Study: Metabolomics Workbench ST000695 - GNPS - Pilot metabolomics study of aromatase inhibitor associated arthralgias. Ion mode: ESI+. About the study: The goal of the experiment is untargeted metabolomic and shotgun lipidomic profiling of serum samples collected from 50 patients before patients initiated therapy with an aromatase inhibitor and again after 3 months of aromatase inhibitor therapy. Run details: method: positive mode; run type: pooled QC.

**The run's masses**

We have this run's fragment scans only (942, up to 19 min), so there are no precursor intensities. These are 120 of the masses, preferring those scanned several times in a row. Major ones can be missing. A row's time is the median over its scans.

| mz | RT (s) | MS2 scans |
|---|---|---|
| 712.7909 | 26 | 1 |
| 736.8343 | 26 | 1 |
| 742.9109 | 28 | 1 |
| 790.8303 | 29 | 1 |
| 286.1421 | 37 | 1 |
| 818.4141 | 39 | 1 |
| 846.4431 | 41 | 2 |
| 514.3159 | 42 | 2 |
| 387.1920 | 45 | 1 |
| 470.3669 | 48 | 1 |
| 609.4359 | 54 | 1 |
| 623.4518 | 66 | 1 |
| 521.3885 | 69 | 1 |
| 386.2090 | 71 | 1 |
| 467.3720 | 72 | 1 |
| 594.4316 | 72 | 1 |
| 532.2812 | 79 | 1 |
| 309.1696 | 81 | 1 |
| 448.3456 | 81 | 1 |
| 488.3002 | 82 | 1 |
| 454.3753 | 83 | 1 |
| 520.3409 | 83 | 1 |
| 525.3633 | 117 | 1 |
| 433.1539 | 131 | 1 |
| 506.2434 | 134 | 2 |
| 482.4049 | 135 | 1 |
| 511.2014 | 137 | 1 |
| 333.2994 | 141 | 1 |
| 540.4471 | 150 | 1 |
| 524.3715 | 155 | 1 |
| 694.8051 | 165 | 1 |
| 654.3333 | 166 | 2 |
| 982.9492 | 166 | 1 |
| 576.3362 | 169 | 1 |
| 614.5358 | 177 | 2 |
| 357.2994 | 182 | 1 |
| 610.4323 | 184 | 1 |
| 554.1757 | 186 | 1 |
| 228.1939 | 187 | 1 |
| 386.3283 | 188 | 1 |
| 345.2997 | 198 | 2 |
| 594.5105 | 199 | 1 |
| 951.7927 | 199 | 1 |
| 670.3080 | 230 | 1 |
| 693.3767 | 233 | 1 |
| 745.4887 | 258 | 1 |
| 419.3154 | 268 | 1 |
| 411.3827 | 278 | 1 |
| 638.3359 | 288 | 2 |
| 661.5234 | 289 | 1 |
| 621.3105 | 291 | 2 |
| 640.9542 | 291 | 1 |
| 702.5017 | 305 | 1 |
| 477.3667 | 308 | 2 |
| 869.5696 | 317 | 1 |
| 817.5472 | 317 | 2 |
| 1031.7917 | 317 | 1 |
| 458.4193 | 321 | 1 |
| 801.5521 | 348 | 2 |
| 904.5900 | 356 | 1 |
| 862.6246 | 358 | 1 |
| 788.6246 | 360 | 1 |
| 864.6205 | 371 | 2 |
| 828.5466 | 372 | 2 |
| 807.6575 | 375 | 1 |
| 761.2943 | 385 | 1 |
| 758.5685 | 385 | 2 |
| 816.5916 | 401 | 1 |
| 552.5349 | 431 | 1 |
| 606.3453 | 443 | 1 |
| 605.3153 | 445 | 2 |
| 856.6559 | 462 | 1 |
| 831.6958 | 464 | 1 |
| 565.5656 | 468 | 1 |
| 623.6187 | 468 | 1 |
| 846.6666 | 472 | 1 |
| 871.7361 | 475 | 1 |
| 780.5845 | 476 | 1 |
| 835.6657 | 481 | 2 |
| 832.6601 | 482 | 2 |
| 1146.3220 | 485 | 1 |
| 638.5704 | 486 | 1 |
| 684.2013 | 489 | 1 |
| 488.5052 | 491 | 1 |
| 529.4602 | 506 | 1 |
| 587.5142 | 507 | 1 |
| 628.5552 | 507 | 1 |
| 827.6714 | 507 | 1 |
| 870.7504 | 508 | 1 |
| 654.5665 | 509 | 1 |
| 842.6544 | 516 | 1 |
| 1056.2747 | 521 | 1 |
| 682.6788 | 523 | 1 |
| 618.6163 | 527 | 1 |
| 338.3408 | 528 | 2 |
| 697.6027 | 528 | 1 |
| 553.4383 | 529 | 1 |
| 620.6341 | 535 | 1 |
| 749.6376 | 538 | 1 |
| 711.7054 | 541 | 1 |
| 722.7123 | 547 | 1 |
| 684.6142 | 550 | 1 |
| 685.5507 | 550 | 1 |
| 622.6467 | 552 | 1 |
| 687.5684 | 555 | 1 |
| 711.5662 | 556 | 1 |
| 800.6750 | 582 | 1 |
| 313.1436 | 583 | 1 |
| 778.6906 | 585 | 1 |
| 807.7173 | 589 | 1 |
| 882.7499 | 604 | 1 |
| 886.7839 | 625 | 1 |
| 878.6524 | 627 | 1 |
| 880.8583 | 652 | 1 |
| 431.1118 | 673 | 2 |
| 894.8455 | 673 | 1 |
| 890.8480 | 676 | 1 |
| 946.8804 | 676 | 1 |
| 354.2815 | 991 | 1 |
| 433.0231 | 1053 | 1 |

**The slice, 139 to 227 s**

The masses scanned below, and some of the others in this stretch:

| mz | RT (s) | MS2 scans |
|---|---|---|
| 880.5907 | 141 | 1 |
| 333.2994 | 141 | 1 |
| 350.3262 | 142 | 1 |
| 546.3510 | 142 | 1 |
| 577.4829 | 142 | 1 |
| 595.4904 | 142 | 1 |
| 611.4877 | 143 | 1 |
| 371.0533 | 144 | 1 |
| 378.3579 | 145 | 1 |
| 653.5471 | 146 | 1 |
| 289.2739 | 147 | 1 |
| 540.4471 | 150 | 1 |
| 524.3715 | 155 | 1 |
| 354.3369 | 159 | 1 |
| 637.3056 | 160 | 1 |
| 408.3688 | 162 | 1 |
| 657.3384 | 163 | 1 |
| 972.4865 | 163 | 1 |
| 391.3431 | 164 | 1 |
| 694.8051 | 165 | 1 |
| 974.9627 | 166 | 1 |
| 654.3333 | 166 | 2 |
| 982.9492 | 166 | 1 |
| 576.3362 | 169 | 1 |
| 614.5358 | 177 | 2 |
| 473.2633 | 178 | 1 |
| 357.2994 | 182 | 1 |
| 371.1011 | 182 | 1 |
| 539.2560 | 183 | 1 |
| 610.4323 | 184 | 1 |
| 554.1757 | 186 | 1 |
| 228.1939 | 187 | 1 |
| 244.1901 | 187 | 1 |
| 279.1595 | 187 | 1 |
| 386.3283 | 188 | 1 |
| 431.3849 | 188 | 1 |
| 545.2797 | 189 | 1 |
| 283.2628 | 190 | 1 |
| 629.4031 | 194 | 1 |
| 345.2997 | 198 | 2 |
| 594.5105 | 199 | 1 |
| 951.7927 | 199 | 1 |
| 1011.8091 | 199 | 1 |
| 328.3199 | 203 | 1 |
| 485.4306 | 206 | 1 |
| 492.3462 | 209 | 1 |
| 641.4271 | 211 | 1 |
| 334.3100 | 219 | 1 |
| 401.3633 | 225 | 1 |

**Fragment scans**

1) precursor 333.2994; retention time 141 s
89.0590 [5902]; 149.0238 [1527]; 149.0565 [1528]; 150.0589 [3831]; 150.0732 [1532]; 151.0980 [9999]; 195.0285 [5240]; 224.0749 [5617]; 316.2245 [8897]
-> Best ion formula, uncertain: C19H41O4+.

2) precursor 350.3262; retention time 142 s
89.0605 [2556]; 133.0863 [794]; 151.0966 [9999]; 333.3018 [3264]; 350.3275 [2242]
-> [M+NH4]+ of C19H40O4; a weak lead is 2-[2-(2-tridecoxyethoxy)ethoxy]ethanol, CCCCCCCCCCCCCOCCOCCOCCO or something close to it. Class: Organooxygen compounds.
Peak formulas, by exact mass:
  151.0966 = C6H15O4+ (loss of C13H29N)
  333.3018 = C19H41O4+ (loss of NH3)
  350.3275 = C19H44NO4+ precursor

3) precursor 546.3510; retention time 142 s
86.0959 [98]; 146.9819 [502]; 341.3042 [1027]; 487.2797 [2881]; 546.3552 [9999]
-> Probably LPC 18:0, C26H54NO7P, as [M+Na]+.
Peak formulas, by exact mass:
  146.9819 = C2H5NaO4P+
  341.3042 = C21H41O3+
  487.2797 = C23H45NaO7P+ (loss of C3H9N)
  546.3552 = C26H54NNaO7P+ precursor

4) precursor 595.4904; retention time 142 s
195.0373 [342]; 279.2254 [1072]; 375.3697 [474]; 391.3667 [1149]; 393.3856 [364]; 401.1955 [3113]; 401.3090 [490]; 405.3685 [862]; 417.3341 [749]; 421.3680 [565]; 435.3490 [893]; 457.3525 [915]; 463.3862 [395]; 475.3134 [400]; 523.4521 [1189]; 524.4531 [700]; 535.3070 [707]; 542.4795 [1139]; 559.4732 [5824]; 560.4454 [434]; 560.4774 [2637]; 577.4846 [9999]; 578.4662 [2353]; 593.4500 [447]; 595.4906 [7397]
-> C36H67O6+; most likely C36H66O6 as [M+H]+. No structure assigned. A better scan would help confirm this.
Possible structures for C36H66O6 [M+H]+ (probability):
  CCCCCCC(O)CC=CCCCCCCC(C(=O)O)C(=CCC(O)CCCCCC)CCCCCCCC(=O)O (0.04)
  CCCCCCC(O)CC=CCCCCCCC(C(=O)O)C(=CCCCCCCCCO)CCCCCCCC(=O)O (0.03)
  other (0.93)
Peak formulas, by exact mass:
  421.3680 = C27H49O3+ (loss of C9H18O3)
  435.3490 = C27H47O4+ (loss of C9H20O2)
  457.3525 = C26H49O6+ (loss of C10H18)
  523.4521 = C36H59O2+
  559.4732 = C36H63O4+ (loss of 2 H2O)
  577.4846 = C36H65O5+ (loss of H2O)
  595.4906 = C36H67O6+ precursor

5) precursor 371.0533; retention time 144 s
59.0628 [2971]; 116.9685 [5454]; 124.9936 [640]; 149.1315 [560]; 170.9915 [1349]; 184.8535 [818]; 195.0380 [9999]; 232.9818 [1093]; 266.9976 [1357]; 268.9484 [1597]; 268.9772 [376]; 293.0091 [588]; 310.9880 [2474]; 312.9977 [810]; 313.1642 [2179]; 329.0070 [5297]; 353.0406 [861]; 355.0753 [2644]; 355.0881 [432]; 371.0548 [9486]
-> Reads as metal adduct ion. A better scan would help confirm this.

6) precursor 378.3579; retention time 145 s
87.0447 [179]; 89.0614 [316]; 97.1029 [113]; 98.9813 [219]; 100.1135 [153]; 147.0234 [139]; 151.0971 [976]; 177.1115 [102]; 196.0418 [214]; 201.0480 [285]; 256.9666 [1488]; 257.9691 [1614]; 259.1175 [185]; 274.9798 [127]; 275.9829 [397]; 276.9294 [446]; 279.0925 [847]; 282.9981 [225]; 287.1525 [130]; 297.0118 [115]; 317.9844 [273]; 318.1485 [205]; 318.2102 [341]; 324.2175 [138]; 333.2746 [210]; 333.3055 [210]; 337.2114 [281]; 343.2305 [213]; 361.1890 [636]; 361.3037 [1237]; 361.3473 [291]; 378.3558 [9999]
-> By mass alone: 100.1135 C6H14N+, 87.0447 C4H7O2+.

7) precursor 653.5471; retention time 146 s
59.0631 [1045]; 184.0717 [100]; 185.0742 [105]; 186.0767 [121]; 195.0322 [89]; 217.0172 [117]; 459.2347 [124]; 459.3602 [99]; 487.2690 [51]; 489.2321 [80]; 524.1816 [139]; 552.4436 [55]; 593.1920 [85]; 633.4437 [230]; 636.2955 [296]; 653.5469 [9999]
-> Best ion formula, uncertain: C38H73N2O6+. Another ion of the same compound would help confirm this.

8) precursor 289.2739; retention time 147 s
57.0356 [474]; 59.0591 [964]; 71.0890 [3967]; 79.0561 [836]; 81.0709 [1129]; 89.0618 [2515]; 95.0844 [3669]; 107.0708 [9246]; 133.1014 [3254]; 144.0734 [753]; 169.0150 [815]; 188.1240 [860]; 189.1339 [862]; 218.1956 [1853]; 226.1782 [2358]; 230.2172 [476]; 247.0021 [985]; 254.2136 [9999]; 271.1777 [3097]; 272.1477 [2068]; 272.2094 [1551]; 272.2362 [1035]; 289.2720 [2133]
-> Best ion formula, uncertain: C17H37O3+. A better scan would help confirm this.

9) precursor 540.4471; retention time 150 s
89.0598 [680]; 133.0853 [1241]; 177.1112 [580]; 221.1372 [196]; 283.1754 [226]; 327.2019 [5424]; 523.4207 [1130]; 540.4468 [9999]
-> C28H62NO8+; most likely C28H58O8 as [M+NH4]+. No structure assigned.
Possible structures for C28H58O8 [M+NH4]+ (probability):
  CCCCCCCCCCCCCCOCCOCCOCCOCCOCCOCCOCCO (0.26)
  CCCCCCCCCCCCC(C)OCCOCCOCCOCCOCCOCCOCCO (in silico) (0.06)
  other (0.68)
Peak formulas, by exact mass:
  283.1754 = C12H27O7+
  327.2019 = C14H31O8+
  523.4207 = C28H59O8+ (loss of NH3)
  540.4468 = C28H62NO8+ precursor

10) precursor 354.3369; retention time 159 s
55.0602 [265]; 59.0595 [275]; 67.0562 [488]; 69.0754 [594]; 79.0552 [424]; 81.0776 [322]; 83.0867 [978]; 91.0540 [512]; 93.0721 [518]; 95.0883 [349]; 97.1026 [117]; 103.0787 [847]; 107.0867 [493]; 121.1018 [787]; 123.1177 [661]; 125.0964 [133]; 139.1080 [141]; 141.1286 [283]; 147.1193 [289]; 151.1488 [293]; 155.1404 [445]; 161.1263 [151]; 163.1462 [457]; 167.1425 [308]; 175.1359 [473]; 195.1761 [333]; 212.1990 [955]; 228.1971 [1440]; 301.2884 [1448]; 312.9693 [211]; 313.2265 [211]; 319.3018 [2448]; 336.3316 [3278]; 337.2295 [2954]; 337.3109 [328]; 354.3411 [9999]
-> Losses from the precursor: NH3 to 337.3109, H2O + NH3 to 319.3018. By mass alone: 151.1488 C11H19+, 141.1286 C9H17O+, 123.1177 C9H15+, 121.1018 C9H13+, 107.0867 C8H11+, 91.0540 C7H7+, 83.0867 C6H11+, 79.0552 C6H7+, 59.0595 C2H7N2+. Commonly read as 91.0540 (benzyl or tropylium), though other structures fit.

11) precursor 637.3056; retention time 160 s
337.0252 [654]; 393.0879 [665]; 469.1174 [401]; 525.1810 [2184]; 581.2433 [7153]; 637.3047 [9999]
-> Best ion formula, uncertain: C33H51O8P2+. Another ion of the same compound would help confirm this.
Peak formulas, by exact mass:
  393.0879 = C15H23O8P2+
  469.1174 = C21H27O8P2+ (loss of C12H24)
  525.1810 = C25H35O8P2+ (loss of C8H16)
  581.2433 = C29H43O8P2+ (loss of C4H8)
  637.3047 = C33H51O8P2+ precursor

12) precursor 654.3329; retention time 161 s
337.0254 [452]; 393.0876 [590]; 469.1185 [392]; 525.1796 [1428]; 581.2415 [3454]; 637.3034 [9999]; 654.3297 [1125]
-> Tentatively CC(C)(C)c1ccc(OP2(=O)OCC3(CO2)COP(=O)(Oc2ccc(C(C)(C)C)cc2C(C)(C)C)OC3)c(C(C)(C)C)c1 (C33H50O8P2, [M+NH4]+).
Possible structures for C33H50O8P2 [M+NH4]+ (probability):
  CC(C)(C)c1ccc(OP2(=O)OCC3(CO2)COP(=O)(Oc2ccc(C(C)(C)C)cc2C(C)(C)C)OC3)c(C(C)(C)C)c1 (0.63)
  other (0.37)
Peak formulas, by exact mass:
  393.0876 = C15H23O8P2+
  525.1796 = C25H35O8P2+ (loss of C8H19N)
  581.2415 = C29H43O8P2+ (loss of C4H11N)
  637.3034 = C33H51O8P2+ (loss of NH3)
  654.3297 = C33H54NO8P2+ precursor

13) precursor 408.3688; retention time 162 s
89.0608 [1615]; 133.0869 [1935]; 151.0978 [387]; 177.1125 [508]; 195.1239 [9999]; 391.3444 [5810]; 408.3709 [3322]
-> [M+NH4]+ of C22H46O5; a weak lead is 2-[2-[2-(2-tetradecoxyethoxy)ethoxy]ethoxy]ethanol, CCCCCCCCCCCCCCOCCOCCOCCOCCO or something close to it. Class: Organooxygen compounds.
Peak formulas, by exact mass:
  195.1239 = C8H19O5+
  391.3444 = C22H47O5+ (loss of NH3)
  408.3709 = C22H50NO5+ precursor

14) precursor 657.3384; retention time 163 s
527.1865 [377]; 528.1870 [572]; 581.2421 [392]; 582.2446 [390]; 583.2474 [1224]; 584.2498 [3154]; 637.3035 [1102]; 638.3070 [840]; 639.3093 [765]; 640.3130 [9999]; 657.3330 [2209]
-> Losses from the precursor: NH3 to 640.3130.

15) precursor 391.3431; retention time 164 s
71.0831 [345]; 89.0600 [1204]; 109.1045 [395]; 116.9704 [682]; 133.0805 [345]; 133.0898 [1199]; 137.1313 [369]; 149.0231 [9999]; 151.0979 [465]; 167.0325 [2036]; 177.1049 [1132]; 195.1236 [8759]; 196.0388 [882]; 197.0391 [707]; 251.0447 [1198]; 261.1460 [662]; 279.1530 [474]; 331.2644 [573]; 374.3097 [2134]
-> Elutes with scan 13, and the two masses fit one molecule, C22H46O5, as [M+NH4]+ there and [M+H]+ here. Without that clue: By mass alone: 89.0600 C4H9O2+. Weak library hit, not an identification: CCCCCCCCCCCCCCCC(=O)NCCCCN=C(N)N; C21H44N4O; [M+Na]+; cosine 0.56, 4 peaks.

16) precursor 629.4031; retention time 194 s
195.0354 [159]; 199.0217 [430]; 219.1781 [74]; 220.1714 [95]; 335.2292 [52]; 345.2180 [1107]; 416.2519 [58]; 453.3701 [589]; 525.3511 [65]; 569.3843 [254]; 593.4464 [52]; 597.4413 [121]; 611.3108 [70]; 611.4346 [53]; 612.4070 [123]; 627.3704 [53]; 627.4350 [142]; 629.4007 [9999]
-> C35H58NaO8+; most likely C35H58O8 as [M+Na]+. No structure assigned. Class: Prenol lipids. Another ion of the same compound would help confirm this.
Peak formulas, by exact mass:
  199.0217 = C6H8NaO6+
  453.3701 = C29H50NaO2+ (loss of C6H8O6)
  569.3843 = C33H54NaO6+ (loss of C2H4O2)
  629.4007 = C35H58NaO8+ precursor

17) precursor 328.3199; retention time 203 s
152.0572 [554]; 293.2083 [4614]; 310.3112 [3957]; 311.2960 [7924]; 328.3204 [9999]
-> Ion formula C20H42NO2+; adduct and structure open.
Peak formulas, by exact mass:
  310.3112 = C20H40NO+ (loss of H2O)
  311.2960 = C20H39O2+ (loss of NH3)
  328.3204 = C20H42NO2+ precursor

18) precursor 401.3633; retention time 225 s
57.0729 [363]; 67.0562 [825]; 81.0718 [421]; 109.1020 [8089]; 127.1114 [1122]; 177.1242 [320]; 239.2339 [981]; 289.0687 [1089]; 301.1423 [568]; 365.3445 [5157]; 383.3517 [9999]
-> C24H49O4+; most likely C24H48O4 as [M+H]+. No structure assigned. Class: Fatty Acyls.
Peak formulas, by exact mass:
  109.1020 = C8H13+
  127.1114 = C8H15O+
  365.3445 = C24H45O2+ (loss of 2 H2O)
  383.3517 = C24H47O3+ (loss of H2O)

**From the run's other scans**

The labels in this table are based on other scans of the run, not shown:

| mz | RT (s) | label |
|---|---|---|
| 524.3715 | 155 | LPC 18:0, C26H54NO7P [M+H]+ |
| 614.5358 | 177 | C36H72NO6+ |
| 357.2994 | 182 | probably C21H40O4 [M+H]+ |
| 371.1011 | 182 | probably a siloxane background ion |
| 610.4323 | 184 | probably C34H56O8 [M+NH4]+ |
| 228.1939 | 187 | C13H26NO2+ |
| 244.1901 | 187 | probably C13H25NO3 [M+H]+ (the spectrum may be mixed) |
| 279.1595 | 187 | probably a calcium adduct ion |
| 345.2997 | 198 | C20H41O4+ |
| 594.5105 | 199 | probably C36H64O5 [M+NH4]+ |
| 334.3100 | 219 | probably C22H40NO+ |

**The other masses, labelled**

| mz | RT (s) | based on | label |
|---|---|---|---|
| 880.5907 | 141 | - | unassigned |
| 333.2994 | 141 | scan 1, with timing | probably [M+H]+ of the molecule that gives 350.3262 (tentatively 2-[2-(2-tridecoxyethoxy)ethoxy]ethanol or an isomer), usually a lab contaminant |
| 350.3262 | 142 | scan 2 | tentatively 2-[2-(2-tridecoxyethoxy)ethoxy]ethanol or an isomer, C19H40O4 [M+NH4]+, usually a lab contaminant |
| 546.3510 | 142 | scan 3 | likely LPC 18:0, C26H54NO7P [M+Na]+ |
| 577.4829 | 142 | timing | probably [M+H-H2O]+ of the molecule that gives 595.4904 (C36H66O6) |
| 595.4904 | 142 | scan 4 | probably C36H66O6 [M+H]+ |
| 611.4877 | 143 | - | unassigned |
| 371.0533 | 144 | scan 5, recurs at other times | probably a metal adduct ion (perhaps background, or a peak's tail) |
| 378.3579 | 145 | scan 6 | unassigned |
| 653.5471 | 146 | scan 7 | tentatively C38H73N2O6+ |
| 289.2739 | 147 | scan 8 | tentatively C17H37O3+ |
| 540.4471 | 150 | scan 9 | probably C28H58O8 [M+NH4]+, in a PEG-type series, so probably a contaminant |
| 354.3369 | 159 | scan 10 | unassigned |
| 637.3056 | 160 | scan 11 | tentatively C33H51O8P2+ |
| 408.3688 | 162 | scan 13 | tentatively 2-[2-[2-(2-tetradecoxyethoxy)ethoxy]ethoxy]ethanol or an isomer, C22H46O5 [M+NH4]+, usually a lab contaminant |
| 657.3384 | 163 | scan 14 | unassigned |
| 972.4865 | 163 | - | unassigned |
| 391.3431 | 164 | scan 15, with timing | probably [M+H]+ of the molecule that gives 408.3688 (C22H46O5), usually a lab contaminant |
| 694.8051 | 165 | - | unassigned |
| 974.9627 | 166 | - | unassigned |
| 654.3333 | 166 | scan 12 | tentatively CC(C)(C)c1ccc(OP2(=O)OCC3(CO2)COP(=O)(Oc2ccc(C(C)(C)C)cc2C(C)(C)C)OC3)c(C(C)(C)C)c1, C33H50O8P2 [M+NH4]+, usually a lab contaminant |
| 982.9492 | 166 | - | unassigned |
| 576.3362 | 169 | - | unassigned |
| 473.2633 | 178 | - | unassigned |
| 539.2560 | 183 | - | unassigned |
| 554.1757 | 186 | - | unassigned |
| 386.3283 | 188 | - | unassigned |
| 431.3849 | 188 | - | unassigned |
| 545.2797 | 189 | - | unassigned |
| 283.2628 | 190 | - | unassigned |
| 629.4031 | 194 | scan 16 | probably C35H58O8 [M+Na]+ |
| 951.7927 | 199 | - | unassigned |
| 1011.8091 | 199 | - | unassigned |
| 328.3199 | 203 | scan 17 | C20H42NO2+ |
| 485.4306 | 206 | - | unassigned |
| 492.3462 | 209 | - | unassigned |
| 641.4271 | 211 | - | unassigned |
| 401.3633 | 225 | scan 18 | probably C24H48O4 [M+H]+ |

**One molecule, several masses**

- At 142 s, 2 masses probably come from one molecule, tentatively 2-[2-(2-tridecoxyethoxy)ethoxy]ethanol or an isomer (C19H40O4), usually a lab contaminant: 350.3262 [M+NH4]+ and 333.2994 [M+H]+.
- At 142 s, 2 masses probably come from one molecule, C36H66O6: 595.4904 [M+H]+ and 577.4829 [M+H-H2O]+.
- At 162 s, 2 masses probably come from one molecule, tentatively 2-[2-[2-(2-tetradecoxyethoxy)ethoxy]ethoxy]ethanol or an isomer (C22H46O5), usually a lab contaminant: 408.3688 [M+NH4]+ and 391.3431 [M+H]+.